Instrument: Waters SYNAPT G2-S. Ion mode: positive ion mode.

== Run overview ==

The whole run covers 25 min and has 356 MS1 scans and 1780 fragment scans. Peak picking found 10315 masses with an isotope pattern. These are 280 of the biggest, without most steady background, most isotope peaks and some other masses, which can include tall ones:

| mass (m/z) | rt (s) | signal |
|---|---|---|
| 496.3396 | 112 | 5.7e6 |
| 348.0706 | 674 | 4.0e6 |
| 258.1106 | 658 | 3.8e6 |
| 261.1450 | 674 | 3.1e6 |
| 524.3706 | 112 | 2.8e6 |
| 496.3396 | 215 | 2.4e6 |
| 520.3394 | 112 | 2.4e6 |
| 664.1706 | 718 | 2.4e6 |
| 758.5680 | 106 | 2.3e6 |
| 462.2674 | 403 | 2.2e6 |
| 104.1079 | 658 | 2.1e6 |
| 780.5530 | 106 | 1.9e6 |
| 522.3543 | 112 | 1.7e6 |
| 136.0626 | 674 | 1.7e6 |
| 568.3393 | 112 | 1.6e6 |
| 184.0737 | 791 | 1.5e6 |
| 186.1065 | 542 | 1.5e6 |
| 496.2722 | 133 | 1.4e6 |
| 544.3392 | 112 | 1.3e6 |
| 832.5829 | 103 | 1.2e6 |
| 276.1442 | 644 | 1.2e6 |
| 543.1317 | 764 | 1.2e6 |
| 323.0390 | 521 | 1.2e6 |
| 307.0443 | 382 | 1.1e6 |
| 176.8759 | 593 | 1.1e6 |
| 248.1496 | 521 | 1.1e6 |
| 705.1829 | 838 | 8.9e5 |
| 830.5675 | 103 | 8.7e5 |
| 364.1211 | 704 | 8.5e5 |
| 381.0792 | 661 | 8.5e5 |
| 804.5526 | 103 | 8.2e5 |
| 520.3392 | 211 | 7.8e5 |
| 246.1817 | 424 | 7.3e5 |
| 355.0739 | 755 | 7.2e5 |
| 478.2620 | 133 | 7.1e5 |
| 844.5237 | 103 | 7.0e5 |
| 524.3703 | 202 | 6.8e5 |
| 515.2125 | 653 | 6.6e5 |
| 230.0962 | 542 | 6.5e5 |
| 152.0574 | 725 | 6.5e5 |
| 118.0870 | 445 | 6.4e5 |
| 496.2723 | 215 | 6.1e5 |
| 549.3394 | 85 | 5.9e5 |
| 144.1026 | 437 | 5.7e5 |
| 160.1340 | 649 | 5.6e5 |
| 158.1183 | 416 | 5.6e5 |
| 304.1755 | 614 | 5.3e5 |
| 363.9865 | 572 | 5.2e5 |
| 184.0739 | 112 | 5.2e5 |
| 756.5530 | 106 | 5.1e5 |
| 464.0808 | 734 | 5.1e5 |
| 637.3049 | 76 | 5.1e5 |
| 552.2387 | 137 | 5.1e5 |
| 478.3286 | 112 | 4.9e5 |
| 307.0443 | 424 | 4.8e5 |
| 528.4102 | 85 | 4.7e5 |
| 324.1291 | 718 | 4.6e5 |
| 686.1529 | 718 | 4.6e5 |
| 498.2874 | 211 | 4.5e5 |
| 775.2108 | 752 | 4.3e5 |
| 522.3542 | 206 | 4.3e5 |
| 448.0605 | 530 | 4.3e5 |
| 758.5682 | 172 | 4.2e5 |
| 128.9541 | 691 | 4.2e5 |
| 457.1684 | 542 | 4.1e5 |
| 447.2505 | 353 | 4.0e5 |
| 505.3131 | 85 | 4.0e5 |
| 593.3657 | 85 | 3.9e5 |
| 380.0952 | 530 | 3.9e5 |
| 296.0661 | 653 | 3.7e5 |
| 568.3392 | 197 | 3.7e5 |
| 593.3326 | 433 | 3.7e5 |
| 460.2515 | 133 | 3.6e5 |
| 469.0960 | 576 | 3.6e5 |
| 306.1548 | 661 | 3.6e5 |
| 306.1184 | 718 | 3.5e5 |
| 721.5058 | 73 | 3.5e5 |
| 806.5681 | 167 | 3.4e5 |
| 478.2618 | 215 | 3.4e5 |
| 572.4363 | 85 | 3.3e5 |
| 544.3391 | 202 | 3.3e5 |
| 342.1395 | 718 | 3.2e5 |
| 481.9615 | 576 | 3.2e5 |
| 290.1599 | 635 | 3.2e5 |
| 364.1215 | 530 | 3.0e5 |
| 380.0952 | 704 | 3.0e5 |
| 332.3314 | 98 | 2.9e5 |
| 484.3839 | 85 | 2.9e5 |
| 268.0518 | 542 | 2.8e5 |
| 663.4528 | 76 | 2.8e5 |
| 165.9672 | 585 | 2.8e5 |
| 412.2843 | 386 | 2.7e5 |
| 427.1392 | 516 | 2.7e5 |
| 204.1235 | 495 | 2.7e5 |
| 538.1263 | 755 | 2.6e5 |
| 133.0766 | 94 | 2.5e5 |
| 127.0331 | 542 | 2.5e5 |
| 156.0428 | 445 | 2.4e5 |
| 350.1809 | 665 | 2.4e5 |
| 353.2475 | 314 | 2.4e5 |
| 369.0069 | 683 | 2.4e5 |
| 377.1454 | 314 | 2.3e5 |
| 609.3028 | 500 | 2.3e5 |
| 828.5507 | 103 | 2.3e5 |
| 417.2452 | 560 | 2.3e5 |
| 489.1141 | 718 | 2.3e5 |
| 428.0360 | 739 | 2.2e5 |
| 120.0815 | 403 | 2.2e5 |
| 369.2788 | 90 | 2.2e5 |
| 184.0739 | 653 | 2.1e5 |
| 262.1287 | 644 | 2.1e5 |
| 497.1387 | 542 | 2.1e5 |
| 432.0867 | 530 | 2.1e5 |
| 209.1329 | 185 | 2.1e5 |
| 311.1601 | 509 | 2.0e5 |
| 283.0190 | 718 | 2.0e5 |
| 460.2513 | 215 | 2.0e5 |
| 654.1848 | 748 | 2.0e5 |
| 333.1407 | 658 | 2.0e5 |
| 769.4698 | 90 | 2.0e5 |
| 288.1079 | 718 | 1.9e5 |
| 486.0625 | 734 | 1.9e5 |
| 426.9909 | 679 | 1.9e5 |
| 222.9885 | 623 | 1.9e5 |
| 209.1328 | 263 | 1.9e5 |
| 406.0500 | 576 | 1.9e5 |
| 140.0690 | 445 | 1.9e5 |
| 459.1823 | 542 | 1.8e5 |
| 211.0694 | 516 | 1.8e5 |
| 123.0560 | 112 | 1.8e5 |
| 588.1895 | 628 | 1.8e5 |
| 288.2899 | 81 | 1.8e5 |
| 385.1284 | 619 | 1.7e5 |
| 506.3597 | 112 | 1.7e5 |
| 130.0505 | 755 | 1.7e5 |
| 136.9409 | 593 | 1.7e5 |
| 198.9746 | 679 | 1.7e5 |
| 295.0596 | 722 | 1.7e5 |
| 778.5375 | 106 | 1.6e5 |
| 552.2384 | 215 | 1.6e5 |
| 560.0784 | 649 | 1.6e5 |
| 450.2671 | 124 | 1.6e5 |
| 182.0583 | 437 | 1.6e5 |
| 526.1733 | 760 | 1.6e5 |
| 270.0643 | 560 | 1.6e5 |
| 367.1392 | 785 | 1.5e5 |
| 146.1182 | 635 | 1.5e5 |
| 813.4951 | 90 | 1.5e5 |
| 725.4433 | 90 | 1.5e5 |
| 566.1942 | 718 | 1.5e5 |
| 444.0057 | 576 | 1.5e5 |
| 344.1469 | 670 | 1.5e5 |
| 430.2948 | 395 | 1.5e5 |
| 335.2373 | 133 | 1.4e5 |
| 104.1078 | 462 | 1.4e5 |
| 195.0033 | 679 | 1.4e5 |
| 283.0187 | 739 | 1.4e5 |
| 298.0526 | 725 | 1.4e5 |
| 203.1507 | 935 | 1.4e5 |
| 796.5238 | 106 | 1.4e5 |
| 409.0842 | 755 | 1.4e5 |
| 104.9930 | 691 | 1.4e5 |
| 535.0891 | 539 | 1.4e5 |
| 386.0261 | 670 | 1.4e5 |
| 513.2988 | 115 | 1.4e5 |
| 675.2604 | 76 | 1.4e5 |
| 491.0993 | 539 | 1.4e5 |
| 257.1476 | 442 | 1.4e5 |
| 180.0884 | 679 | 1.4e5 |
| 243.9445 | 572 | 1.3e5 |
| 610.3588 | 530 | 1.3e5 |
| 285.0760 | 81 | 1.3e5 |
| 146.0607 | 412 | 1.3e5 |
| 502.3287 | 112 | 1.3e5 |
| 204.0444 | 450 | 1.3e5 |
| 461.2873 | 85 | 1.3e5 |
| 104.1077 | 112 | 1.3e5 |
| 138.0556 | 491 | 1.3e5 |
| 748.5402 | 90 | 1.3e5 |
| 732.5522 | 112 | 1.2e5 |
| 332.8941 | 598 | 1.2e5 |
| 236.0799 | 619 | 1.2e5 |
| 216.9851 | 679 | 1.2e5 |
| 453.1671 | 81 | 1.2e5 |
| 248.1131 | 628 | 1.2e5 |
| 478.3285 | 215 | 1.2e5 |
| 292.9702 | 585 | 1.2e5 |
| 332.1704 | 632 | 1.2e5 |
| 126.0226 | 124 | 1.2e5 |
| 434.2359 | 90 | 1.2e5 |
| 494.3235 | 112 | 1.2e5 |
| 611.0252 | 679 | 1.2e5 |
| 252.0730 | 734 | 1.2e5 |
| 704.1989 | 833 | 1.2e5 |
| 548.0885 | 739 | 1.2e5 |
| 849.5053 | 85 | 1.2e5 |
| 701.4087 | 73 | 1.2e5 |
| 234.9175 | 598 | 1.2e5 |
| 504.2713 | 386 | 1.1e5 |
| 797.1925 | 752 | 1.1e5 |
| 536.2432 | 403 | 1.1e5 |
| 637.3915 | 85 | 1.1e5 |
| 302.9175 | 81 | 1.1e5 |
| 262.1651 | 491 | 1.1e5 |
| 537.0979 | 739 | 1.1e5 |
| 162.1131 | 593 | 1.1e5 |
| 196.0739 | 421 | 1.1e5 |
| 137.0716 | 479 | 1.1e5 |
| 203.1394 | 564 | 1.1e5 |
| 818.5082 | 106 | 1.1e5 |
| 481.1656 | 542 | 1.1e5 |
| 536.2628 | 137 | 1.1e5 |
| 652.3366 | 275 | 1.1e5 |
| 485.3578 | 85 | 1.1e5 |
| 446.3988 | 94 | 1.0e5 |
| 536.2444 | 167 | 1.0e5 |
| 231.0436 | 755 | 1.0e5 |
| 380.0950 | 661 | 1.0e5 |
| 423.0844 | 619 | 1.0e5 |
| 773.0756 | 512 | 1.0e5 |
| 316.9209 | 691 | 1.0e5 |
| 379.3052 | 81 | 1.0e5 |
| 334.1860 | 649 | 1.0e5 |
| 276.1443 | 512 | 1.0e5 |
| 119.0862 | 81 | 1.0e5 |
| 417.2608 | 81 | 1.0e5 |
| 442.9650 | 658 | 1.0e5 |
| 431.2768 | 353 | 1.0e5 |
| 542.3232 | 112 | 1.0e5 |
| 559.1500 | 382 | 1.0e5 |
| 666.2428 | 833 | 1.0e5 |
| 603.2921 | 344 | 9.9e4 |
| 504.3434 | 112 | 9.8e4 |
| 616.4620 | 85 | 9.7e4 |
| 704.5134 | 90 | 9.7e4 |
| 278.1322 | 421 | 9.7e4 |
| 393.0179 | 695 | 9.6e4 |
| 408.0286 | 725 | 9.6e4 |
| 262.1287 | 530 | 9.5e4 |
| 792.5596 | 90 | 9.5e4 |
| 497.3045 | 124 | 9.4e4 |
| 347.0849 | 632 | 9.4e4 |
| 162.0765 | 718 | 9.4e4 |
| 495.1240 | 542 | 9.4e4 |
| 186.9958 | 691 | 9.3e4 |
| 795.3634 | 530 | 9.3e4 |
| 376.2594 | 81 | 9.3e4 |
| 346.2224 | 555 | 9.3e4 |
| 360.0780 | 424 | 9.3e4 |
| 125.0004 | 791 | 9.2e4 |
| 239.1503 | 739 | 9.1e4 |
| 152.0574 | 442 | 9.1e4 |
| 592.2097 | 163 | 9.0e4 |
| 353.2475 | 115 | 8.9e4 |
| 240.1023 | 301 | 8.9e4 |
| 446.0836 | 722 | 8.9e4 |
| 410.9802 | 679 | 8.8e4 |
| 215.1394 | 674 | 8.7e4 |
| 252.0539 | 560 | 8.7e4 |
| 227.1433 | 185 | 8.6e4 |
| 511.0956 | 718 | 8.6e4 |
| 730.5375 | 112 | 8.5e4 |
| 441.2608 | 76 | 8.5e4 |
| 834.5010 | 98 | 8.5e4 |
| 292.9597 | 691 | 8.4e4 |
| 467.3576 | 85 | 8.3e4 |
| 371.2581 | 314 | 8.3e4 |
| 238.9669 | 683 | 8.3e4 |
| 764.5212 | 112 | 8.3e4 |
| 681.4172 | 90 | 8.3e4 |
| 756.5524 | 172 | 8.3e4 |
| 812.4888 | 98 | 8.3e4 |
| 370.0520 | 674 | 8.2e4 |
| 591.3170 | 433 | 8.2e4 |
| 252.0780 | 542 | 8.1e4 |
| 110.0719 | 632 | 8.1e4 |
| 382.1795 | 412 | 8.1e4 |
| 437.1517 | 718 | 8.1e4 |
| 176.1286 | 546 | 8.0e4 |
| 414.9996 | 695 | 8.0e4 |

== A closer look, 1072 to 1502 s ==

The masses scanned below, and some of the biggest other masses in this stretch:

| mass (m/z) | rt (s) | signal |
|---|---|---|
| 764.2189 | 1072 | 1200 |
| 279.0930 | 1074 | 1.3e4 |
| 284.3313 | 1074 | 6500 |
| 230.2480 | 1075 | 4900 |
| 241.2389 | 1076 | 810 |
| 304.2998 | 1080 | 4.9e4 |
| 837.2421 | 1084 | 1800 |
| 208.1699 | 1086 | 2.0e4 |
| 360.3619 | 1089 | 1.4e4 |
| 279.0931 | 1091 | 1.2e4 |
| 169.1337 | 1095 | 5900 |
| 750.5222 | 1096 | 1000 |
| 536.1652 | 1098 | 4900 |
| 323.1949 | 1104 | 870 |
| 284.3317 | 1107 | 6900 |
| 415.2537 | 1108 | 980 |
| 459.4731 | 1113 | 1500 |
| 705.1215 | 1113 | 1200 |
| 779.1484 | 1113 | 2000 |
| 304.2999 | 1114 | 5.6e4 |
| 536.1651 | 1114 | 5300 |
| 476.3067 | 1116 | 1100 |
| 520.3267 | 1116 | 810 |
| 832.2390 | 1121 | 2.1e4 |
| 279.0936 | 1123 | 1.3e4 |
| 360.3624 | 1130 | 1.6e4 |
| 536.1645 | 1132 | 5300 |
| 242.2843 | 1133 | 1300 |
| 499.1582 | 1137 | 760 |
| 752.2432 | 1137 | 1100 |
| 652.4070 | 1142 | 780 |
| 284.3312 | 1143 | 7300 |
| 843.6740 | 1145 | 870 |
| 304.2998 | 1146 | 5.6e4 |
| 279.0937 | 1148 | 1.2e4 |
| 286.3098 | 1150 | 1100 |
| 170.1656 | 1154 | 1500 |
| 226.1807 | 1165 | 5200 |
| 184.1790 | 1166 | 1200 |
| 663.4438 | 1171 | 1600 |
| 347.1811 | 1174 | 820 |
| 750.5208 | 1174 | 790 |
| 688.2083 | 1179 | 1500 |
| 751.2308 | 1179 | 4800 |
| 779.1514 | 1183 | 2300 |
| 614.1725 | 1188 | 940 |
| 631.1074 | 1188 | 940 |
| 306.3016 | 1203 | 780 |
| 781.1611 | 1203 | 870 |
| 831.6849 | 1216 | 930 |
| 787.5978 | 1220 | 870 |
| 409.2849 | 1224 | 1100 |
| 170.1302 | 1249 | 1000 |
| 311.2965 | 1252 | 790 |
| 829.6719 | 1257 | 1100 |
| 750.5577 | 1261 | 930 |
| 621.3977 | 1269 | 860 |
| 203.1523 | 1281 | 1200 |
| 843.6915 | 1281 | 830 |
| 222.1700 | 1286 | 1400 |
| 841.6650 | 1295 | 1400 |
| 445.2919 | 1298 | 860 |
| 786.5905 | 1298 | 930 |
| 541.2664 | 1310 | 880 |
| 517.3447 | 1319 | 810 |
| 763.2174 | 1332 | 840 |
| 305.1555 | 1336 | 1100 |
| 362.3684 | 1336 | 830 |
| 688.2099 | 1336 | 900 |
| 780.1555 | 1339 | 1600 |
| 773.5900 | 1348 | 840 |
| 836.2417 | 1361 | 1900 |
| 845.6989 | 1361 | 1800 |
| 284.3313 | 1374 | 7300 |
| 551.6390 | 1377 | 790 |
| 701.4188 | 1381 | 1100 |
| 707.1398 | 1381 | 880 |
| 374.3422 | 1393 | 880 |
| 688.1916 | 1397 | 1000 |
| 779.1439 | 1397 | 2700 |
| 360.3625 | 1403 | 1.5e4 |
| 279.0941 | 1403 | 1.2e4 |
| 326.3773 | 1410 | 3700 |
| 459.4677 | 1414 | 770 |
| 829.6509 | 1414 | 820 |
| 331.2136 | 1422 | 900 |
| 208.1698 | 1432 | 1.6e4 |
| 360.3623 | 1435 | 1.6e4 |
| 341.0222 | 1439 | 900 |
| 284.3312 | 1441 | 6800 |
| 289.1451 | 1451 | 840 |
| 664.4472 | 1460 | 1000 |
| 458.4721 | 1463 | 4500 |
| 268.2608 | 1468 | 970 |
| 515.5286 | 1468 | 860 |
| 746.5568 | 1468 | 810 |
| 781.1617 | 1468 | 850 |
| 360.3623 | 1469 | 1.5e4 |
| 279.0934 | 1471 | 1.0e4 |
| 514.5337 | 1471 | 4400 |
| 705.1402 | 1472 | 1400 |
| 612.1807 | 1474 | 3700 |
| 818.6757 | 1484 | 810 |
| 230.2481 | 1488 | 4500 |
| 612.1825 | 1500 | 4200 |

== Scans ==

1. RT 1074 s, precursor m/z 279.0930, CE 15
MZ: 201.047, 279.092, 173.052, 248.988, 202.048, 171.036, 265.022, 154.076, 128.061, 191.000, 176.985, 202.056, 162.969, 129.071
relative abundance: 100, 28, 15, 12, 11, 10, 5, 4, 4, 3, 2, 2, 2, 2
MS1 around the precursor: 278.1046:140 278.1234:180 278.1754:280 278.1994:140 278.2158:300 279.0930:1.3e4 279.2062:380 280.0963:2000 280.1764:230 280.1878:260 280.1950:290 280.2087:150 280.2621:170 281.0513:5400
[M+H]+ of C18H15OP, probably Triphenylphosphine oxide, O=P(c1ccccc1)(c1ccccc1)c1ccccc1. Class: Benzene and substituted derivatives. A better scan would help confirm this.
Chance of each structure for C18H15OP [M+H]+:
- Triphenylphosphine oxide, O=P(c1ccccc1)(c1ccccc1)c1ccccc1, p=82%
- none of these, p=18%
Peak assignments:
- 279.092: precursor
- 201.047: C12H10OP+

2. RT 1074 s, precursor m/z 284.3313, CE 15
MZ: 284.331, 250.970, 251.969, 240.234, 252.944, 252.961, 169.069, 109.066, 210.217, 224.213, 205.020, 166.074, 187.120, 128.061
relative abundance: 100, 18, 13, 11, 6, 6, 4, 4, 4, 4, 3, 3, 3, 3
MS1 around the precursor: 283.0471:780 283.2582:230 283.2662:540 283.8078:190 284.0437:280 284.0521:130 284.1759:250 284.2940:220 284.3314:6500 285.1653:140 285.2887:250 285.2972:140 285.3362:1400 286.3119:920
No annotation.

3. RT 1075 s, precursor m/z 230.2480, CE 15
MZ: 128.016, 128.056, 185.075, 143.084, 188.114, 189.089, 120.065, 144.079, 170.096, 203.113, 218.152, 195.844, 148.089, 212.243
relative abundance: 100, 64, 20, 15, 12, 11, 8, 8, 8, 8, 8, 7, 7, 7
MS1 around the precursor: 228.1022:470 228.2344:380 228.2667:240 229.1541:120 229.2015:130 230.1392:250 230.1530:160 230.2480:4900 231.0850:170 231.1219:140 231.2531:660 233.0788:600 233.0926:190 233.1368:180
Best ion formula, uncertain: C14H32NO+. Some main peaks are unassigned, so the spectrum may be mixed.

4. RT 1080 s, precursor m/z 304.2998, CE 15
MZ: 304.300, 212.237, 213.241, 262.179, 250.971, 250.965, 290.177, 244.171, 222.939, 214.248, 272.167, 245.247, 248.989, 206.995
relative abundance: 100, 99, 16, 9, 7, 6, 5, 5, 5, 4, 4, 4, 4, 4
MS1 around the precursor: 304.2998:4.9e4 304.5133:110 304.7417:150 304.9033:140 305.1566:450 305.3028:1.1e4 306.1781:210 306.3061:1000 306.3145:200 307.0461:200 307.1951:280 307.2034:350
Tentatively Benzododecinium, CCCCCCCCCCCC[N+](C)(C)Cc1ccccc1 or a related isomer (C21H38N, [M]+). A better scan would help confirm this.
Peak assignments:
- 304.300: precursor
- 212.237: C14H30N+

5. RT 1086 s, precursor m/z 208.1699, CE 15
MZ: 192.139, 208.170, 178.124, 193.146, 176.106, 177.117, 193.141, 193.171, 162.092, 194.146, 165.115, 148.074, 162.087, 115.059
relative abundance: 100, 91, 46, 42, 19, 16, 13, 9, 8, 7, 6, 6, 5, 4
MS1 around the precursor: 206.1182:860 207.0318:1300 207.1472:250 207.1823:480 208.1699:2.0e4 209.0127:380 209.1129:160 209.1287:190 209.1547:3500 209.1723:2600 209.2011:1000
Best ion formula, uncertain: C13H22NO+.
Chance of each structure for C13H21NO [M+H]+:
- CC(C)(C)c1ccc(O)c(C(C)(C)C)n1 (in silico), p=13%
- none of these, p=87%
Peak assignments:
- 208.170: precursor
- 193.146: C12H19NO+•
- 192.139: C12H18NO+
- 178.124: C11H16NO+

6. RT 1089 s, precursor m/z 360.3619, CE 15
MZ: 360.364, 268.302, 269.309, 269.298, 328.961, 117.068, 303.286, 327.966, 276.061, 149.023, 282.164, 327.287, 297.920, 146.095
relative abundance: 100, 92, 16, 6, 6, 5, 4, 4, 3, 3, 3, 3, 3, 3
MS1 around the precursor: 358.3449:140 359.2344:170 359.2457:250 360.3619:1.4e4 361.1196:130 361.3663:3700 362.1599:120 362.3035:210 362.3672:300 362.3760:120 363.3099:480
Tentatively Cetalkonium, CCCCCCCCCCCCCCCC[N+](C)(C)Cc1ccccc1 or a related isomer (C25H46N, [M]+).
Peak assignments:
- 360.364: precursor
- 268.302: C18H38N+

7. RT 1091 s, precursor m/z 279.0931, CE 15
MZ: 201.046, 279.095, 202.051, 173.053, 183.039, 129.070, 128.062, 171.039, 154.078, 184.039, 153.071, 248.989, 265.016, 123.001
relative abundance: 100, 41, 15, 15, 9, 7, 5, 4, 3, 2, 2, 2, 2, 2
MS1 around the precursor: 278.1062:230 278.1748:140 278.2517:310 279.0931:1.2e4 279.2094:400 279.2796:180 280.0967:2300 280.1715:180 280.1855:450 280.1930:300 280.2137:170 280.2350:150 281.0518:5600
[M+H]+ of C18H15OP; best candidate, uncertain: Triphenylphosphine oxide, O=P(c1ccccc1)(c1ccccc1)c1ccccc1. A better scan would help confirm this.
Chance of each structure for C18H15OP [M+H]+:
- Triphenylphosphine oxide, O=P(c1ccccc1)(c1ccccc1)c1ccccc1, p=70%
- none of these, p=30%
Peak assignments:
- 279.095: precursor
- 201.046: C12H10OP+

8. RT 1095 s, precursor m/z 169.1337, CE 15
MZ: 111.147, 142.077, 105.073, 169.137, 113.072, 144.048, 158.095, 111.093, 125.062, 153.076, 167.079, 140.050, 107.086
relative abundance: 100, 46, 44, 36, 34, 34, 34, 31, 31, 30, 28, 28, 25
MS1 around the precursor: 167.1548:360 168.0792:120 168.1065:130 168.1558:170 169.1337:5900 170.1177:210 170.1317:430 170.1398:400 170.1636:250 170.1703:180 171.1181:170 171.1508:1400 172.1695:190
Mass differences fit C4H8 to 113.072. Small ions: 113.072 C5H9N2O+, 107.086 C8H11+.

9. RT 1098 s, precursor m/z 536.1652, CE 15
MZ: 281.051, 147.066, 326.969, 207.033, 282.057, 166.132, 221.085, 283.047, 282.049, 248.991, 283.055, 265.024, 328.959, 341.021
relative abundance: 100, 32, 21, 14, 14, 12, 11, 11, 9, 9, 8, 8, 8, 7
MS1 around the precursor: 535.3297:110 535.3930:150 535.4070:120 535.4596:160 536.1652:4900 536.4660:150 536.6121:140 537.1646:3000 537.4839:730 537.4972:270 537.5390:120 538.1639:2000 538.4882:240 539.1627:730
Reads as siloxane background ion.

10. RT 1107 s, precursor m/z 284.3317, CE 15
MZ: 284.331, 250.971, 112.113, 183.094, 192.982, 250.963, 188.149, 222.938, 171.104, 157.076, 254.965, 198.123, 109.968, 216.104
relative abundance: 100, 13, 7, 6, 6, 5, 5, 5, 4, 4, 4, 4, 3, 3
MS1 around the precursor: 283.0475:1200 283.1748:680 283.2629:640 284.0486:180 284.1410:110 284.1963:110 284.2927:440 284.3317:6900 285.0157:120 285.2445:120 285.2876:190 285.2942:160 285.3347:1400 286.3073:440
Unassigned.

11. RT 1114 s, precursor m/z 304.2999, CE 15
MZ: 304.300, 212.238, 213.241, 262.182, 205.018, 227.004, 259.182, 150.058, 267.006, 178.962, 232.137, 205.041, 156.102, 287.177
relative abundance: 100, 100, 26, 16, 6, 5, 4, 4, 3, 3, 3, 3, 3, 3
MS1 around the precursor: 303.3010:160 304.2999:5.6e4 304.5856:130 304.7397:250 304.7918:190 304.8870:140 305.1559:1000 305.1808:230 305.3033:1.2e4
Tentatively Benzododecinium, CCCCCCCCCCCC[N+](C)(C)Cc1ccccc1 or a related isomer (C21H38N, [M]+).
Peak assignments:
- 304.300: precursor
- 212.238: C14H30N+

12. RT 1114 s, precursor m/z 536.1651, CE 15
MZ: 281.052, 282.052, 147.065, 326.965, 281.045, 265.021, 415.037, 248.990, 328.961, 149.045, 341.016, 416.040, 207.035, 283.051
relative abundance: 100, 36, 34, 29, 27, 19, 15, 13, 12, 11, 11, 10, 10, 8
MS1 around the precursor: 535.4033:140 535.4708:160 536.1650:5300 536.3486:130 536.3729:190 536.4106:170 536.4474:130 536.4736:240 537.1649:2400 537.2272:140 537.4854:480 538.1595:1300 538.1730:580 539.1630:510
Reads as siloxane background ion.

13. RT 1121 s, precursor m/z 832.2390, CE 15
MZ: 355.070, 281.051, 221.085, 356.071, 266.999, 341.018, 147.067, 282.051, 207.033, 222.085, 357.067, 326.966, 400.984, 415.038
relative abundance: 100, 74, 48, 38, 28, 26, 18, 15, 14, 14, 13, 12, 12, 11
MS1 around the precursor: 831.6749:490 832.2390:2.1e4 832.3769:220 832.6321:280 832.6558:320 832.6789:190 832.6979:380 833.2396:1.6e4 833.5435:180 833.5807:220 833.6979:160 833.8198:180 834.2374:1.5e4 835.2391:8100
Small ions: 147.067 C7H7N4+.

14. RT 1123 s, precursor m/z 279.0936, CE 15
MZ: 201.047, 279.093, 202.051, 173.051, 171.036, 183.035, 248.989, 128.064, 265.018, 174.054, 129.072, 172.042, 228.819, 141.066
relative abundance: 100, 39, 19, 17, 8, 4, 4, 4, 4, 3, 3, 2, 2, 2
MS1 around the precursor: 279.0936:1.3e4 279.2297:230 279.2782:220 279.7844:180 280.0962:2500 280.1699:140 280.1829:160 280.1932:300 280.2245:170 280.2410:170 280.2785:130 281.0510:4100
[M+H]+ of C18H15OP; best candidate, uncertain: Triphenylphosphine oxide, O=P(c1ccccc1)(c1ccccc1)c1ccccc1. A better scan would help confirm this.
Chance of each structure for C18H15OP [M+H]+:
- Triphenylphosphine oxide, O=P(c1ccccc1)(c1ccccc1)c1ccccc1, p=70%
- none of these, p=30%
Peak assignments:
- 279.093: precursor
- 201.047: C12H10OP+

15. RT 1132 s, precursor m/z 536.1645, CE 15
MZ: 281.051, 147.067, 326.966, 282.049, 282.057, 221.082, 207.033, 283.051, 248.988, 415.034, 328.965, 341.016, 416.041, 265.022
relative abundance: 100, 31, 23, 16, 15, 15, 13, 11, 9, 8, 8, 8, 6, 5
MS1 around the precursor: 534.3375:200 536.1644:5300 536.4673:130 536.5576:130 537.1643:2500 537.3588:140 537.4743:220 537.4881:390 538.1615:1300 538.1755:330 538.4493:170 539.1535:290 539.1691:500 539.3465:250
Reads as siloxane background ion.

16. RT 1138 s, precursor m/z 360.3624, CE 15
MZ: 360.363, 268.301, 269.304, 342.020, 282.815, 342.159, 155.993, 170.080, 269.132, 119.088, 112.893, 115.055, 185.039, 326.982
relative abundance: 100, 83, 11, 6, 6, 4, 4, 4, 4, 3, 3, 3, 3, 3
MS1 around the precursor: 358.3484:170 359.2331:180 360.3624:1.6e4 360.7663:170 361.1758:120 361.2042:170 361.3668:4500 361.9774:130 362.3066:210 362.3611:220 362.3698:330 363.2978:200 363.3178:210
Tentatively Cetalkonium, CCCCCCCCCCCCCCCC[N+](C)(C)Cc1ccccc1 or a related isomer (C25H46N, [M]+). Class: Benzene and substituted derivatives.
Peak assignments:
- 360.363: precursor
- 268.301: C18H38N+

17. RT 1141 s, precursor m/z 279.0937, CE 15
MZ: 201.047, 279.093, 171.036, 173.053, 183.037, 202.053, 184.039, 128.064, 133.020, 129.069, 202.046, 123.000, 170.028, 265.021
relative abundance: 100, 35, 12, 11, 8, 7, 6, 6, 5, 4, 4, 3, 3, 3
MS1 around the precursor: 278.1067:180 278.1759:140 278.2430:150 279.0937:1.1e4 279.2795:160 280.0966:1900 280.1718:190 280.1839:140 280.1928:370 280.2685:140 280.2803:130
[M+H]+ of C18H15OP; best candidate, uncertain: Triphenylphosphine oxide, O=P(c1ccccc1)(c1ccccc1)c1ccccc1. Class: Benzene and substituted derivatives.
Chance of each structure for C18H15OP [M+H]+:
- Triphenylphosphine oxide, O=P(c1ccccc1)(c1ccccc1)c1ccccc1, p=69%
- none of these, p=31%
Peak assignments:
- 279.093: precursor
- 201.047: C12H10OP+

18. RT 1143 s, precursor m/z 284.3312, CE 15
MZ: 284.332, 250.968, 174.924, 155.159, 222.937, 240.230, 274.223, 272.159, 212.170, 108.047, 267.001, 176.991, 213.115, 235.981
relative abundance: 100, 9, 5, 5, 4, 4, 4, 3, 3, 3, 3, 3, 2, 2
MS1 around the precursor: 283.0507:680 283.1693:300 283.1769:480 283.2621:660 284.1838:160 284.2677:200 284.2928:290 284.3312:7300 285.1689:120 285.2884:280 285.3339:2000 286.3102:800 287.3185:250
No annotation.

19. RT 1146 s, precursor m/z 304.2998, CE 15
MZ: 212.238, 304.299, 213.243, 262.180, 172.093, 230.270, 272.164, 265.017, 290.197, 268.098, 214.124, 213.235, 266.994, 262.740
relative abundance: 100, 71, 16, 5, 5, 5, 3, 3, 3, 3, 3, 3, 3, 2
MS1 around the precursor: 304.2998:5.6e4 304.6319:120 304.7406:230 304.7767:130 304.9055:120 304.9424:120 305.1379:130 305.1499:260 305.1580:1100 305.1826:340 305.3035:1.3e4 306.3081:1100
Tentatively Benzododecinium, CCCCCCCCCCCC[N+](C)(C)Cc1ccccc1 or a related isomer (C21H38N, [M]+). Class: Benzene and substituted derivatives. A better scan would help confirm this.
Chance of each structure for C21H38N [M]+:
- Benzododecinium, CCCCCCCCCCCC[N+](C)(C)Cc1ccccc1, p=32%
- none of these, p=68%
Peak assignments:
- 304.299: precursor
- 212.238: C14H30N+

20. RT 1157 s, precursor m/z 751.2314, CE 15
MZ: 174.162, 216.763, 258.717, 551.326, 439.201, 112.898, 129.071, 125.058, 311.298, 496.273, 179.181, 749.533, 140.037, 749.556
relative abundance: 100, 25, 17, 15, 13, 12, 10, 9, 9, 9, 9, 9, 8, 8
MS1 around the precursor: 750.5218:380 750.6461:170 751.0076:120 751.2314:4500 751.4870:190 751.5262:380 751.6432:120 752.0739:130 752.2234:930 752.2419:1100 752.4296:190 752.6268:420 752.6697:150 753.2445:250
Small ions: 129.071 C10H9+.

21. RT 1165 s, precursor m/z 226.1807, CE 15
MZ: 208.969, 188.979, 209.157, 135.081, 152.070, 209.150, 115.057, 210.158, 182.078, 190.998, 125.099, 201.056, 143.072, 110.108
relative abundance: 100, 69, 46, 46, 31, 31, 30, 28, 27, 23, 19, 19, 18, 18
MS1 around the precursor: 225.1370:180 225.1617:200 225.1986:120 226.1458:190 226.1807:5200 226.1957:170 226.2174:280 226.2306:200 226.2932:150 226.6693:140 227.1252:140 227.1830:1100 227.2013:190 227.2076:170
Ion formula C13H24NO2+; adduct and structure open. A better scan would help confirm this. Some main peaks are unassigned, so the spectrum may be mixed.

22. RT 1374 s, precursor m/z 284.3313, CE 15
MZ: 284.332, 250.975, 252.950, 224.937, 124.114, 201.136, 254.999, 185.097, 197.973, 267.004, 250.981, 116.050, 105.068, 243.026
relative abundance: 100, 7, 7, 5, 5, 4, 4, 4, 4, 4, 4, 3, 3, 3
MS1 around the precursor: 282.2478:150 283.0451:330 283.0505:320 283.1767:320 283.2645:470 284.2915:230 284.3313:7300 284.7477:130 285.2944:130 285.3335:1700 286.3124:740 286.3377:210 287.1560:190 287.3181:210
Unassigned.

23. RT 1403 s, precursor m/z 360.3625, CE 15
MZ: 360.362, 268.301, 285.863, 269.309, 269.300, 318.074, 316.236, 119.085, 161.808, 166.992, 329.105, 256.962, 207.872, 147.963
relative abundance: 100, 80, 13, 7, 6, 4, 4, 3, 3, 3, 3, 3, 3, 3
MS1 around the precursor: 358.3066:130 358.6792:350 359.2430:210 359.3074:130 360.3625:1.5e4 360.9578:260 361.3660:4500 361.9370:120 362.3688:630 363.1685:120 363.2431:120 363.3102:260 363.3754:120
Tentatively Cetalkonium, CCCCCCCCCCCCCCCC[N+](C)(C)Cc1ccccc1 or a related isomer (C25H46N, [M]+).
Peak assignments:
- 360.362: precursor
- 268.301: C18H38N+
- 119.085: C9H11+

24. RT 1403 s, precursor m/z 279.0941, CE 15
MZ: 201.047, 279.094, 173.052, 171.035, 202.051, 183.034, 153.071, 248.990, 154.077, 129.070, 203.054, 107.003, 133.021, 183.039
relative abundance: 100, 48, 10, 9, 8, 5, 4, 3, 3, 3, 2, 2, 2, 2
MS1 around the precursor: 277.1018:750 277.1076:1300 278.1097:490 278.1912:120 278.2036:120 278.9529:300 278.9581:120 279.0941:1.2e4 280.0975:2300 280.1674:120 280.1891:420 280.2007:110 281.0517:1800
[M+H]+ of C18H15OP; best candidate, uncertain: Triphenylphosphine oxide, O=P(c1ccccc1)(c1ccccc1)c1ccccc1. A better scan would help confirm this.
Chance of each structure for C18H15OP [M+H]+:
- Triphenylphosphine oxide, O=P(c1ccccc1)(c1ccccc1)c1ccccc1, p=69%
- none of these, p=31%
Peak assignments:
- 279.094: precursor
- 201.047: C12H10OP+

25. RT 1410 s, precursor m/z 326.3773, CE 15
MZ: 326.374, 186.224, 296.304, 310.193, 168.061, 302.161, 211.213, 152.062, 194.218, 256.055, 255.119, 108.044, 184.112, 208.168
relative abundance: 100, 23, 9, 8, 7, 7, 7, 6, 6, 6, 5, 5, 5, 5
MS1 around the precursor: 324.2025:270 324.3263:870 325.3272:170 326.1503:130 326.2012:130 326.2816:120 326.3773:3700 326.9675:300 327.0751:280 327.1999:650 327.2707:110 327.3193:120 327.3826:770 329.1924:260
Best ion formula, uncertain: C22H48N+.

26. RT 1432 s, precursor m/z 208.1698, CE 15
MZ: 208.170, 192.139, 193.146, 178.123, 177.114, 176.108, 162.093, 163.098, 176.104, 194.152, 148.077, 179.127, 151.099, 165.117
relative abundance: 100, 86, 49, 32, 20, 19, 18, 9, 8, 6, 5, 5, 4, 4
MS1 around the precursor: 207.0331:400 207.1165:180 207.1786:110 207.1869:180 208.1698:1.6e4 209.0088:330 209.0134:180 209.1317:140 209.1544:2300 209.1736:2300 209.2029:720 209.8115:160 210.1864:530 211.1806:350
Best ion formula, uncertain: C13H22NO+. Another ion of the same compound would help confirm this.
Peak assignments:
- 208.170: precursor
- 193.146: C12H19NO+•
- 192.139: C12H18NO+
- 178.123: C11H16NO+

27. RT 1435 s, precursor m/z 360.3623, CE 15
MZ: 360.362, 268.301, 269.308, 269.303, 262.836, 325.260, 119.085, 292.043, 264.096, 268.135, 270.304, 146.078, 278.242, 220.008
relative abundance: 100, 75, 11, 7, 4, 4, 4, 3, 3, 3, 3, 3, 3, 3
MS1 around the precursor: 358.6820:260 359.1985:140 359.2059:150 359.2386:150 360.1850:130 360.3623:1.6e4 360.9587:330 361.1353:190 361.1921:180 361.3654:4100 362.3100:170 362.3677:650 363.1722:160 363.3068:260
Ranked ion formulas (unconfirmed): C25H46N+ 0.20.

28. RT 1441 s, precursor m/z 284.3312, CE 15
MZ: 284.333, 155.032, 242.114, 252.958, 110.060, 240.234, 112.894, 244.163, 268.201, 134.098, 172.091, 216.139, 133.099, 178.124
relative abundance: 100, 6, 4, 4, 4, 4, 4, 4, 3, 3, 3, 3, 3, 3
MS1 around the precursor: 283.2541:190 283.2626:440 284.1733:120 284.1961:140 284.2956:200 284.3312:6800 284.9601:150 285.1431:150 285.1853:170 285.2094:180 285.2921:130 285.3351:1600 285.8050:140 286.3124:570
No annotation.

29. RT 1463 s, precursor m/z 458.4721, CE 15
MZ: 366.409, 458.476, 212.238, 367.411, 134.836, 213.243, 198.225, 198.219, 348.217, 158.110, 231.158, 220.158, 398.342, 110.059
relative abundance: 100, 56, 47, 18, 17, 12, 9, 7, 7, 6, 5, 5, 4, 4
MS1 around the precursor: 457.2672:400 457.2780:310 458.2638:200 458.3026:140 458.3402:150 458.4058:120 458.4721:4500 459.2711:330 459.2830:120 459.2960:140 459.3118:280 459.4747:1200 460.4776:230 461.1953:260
Ranked ion formulas (unconfirmed): C32H60N+ 0.17.

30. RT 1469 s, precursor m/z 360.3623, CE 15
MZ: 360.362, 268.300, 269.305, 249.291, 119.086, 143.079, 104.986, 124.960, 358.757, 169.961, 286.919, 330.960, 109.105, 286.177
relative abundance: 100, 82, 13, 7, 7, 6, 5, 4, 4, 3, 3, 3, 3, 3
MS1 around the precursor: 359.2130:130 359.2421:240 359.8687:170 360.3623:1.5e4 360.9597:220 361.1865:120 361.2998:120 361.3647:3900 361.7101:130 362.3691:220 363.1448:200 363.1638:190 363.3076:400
Tentatively Cetalkonium, CCCCCCCCCCCCCCCC[N+](C)(C)Cc1ccccc1 or a related isomer (C25H46N, [M]+).
Peak assignments:
- 360.362: precursor
- 268.300: C18H38N+
- 119.086: C9H11+

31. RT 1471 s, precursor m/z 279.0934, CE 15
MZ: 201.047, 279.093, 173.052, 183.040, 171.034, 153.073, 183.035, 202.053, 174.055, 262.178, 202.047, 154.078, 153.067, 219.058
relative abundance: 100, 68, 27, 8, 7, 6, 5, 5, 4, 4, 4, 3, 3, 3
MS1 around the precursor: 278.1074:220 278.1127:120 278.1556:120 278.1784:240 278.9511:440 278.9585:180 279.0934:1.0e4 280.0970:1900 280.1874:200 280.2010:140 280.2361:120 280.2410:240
[M+H]+ of C18H15OP; best candidate, uncertain: Triphenylphosphine oxide, O=P(c1ccccc1)(c1ccccc1)c1ccccc1. A better scan would help confirm this.
Chance of each structure for C18H15OP [M+H]+:
- Triphenylphosphine oxide, O=P(c1ccccc1)(c1ccccc1)c1ccccc1, p=58%
- none of these, p=42%
Peak assignments:
- 279.093: precursor
- 201.047: C12H10OP+

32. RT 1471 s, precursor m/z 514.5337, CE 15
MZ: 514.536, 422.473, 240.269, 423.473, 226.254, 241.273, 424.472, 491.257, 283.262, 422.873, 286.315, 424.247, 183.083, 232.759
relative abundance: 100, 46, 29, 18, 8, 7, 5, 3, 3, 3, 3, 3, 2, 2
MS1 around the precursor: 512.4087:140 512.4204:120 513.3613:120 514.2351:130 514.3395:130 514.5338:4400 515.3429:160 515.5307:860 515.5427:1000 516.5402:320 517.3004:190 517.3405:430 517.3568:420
Best ion formula, uncertain: C36H68N+.
Chance of each structure:
- benzyl-methyl-di(tetradecyl)azanium, CCCCCCCCCCCCCC[N+](C)(CCCCCCCCCCCCCC)Cc1ccccc1 as [M]+, p=32%
- CC(C)CCCCCCCCCCCN(CCCCCCCCCCCC(C)C)CCc1ccccc1 as [M+H]+, p=3%
- none of these, p=65%
Peak assignments:
- 514.536: precursor
- 422.473: C29H60N+
- 240.269: C16H34N+
- 226.254: C15H32N+

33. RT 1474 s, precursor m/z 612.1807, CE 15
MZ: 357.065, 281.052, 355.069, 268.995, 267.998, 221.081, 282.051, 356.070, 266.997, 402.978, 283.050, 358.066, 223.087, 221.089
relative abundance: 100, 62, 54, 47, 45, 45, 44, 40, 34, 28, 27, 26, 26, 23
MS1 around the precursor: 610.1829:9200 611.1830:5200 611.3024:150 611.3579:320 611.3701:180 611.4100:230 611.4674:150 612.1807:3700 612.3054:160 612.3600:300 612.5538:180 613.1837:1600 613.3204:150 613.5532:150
Unassigned.

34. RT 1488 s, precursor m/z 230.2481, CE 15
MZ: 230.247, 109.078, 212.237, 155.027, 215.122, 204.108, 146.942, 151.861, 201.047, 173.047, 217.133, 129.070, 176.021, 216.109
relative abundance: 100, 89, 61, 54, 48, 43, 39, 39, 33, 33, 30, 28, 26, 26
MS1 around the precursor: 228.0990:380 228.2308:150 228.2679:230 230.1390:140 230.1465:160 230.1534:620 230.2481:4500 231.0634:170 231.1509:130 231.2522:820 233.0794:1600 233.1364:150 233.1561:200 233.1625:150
Best ion formula, uncertain: C14H32NO+. A better scan would help confirm this. Some main peaks are unassigned, so the spectrum may be mixed.

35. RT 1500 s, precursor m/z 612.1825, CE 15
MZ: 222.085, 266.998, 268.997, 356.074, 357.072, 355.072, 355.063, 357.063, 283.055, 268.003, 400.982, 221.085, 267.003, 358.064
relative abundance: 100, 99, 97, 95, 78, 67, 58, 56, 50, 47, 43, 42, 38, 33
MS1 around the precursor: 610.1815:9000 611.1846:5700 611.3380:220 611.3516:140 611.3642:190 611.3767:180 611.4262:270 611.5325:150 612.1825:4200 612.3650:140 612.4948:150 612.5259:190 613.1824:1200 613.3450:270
No confident match or formula.

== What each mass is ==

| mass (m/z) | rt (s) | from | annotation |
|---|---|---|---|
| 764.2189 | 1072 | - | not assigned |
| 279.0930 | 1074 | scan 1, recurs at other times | likely Triphenylphosphine oxide, C18H15OP [M+H]+, usually a lab contaminant (perhaps background, or a peak's tail) |
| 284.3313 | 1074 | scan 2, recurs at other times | not assigned (perhaps background, or a peak's tail) |
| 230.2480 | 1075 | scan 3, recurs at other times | tentatively C14H32NO+ (the spectrum may be mixed) (perhaps background, or a peak's tail) |
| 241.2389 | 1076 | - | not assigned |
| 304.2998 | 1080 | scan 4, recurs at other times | tentatively Benzododecinium or an isomer, C21H38N [M]+, usually a lab contaminant (perhaps background, or a peak's tail) |
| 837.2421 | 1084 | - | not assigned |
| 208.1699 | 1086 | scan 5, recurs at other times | tentatively C13H22NO+ (perhaps background, or a peak's tail) |
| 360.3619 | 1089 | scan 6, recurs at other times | tentatively Cetalkonium or an isomer, C25H46N [M]+, usually a lab contaminant (perhaps background, or a peak's tail) |
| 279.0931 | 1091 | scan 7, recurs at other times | tentatively Triphenylphosphine oxide, C18H15OP [M+H]+, usually a lab contaminant (perhaps background, or a peak's tail) |
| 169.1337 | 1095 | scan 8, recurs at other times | not assigned (perhaps background, or a peak's tail) |
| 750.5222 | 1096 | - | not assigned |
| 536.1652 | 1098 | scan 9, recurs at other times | probably a siloxane background ion (perhaps background, or a peak's tail) |
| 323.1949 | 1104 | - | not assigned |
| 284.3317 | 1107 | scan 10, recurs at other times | not assigned (perhaps background, or a peak's tail) |
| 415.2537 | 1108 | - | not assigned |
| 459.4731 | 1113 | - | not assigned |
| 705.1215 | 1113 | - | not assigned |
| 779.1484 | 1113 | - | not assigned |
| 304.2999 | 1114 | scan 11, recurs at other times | tentatively Benzododecinium or an isomer, C21H38N [M]+, usually a lab contaminant (perhaps background, or a peak's tail) |
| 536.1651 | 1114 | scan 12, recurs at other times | probably a siloxane background ion (perhaps background, or a peak's tail) |
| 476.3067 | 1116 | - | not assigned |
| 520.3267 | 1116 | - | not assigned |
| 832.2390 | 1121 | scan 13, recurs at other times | not assigned (perhaps background, or a peak's tail) |
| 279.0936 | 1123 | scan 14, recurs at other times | tentatively Triphenylphosphine oxide, C18H15OP [M+H]+, usually a lab contaminant (perhaps background, or a peak's tail) |
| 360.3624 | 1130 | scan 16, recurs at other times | tentatively Cetalkonium or an isomer, C25H46N [M]+, usually a lab contaminant (perhaps background, or a peak's tail) |
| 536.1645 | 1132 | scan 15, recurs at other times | probably a siloxane background ion (perhaps background, or a peak's tail) |
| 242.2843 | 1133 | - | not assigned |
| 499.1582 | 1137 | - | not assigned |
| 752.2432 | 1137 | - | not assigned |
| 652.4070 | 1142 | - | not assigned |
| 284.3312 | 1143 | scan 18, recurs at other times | not assigned (perhaps background, or a peak's tail) |
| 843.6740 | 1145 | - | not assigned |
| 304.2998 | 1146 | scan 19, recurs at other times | tentatively Benzododecinium or an isomer, C21H38N [M]+, usually a lab contaminant (perhaps background, or a peak's tail) |
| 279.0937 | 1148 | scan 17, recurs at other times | tentatively Triphenylphosphine oxide, C18H15OP [M+H]+, usually a lab contaminant (perhaps background, or a peak's tail) |
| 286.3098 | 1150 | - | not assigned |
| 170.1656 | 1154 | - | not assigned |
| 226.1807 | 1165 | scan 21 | probably C13H24NO2+ (the spectrum may be mixed) |
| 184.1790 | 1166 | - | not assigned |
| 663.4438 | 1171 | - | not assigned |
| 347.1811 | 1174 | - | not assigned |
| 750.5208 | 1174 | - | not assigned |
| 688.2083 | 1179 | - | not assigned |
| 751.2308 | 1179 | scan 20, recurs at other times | not assigned (perhaps background, or a peak's tail) |
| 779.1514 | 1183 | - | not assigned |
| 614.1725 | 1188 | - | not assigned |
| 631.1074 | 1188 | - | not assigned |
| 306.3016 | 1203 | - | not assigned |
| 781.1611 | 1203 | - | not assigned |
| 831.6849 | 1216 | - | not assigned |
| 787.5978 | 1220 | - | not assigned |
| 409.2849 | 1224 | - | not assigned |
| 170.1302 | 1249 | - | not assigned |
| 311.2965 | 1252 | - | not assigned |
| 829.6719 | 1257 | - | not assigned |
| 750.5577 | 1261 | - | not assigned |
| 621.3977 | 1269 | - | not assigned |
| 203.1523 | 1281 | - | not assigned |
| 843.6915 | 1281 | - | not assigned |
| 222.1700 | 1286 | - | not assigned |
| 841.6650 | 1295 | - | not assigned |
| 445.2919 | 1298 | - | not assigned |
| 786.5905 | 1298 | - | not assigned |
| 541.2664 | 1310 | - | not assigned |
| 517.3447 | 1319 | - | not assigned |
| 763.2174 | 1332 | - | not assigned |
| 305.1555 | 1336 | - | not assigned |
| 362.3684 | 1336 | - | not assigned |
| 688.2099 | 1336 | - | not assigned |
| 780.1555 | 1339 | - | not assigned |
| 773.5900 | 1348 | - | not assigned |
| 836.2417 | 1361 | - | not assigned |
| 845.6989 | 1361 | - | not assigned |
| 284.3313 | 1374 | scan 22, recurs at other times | not assigned (perhaps background, or a peak's tail) |
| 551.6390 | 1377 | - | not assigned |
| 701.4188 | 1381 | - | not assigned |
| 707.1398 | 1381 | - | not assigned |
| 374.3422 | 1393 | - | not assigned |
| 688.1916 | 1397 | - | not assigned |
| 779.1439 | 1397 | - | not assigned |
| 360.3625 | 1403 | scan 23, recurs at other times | tentatively Cetalkonium or an isomer, C25H46N [M]+, usually a lab contaminant (perhaps background, or a peak's tail) |
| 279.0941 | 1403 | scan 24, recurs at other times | tentatively Triphenylphosphine oxide, C18H15OP [M+H]+, usually a lab contaminant (perhaps background, or a peak's tail) |
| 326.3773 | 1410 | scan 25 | tentatively C22H48N+ |
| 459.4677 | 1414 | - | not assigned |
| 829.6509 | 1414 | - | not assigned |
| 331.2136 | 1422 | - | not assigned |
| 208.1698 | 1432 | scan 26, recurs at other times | tentatively C13H22NO+ (perhaps background, or a peak's tail) |
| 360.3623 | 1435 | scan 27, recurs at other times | not assigned (perhaps background, or a peak's tail) |
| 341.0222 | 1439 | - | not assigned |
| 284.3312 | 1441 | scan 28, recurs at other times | not assigned (perhaps background, or a peak's tail) |
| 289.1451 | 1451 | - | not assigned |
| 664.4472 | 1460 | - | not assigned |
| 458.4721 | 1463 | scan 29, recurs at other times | not assigned (perhaps background, or a peak's tail) |
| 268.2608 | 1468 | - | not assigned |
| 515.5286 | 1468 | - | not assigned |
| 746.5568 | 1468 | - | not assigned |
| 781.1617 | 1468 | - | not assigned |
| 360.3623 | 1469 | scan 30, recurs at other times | tentatively Cetalkonium or an isomer, C25H46N [M]+, usually a lab contaminant (perhaps background, or a peak's tail) |
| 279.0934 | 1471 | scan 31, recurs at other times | tentatively Triphenylphosphine oxide, C18H15OP [M+H]+, usually a lab contaminant (perhaps background, or a peak's tail) |
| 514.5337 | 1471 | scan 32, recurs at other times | tentatively C36H68N+ (perhaps background, or a peak's tail) |
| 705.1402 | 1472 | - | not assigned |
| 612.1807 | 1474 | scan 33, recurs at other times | not assigned (perhaps background, or a peak's tail) |
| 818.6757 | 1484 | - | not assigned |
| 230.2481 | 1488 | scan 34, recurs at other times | tentatively C14H32NO+ (the spectrum may be mixed) (perhaps background, or a peak's tail) |
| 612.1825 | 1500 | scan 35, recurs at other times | not assigned (perhaps background, or a peak's tail) |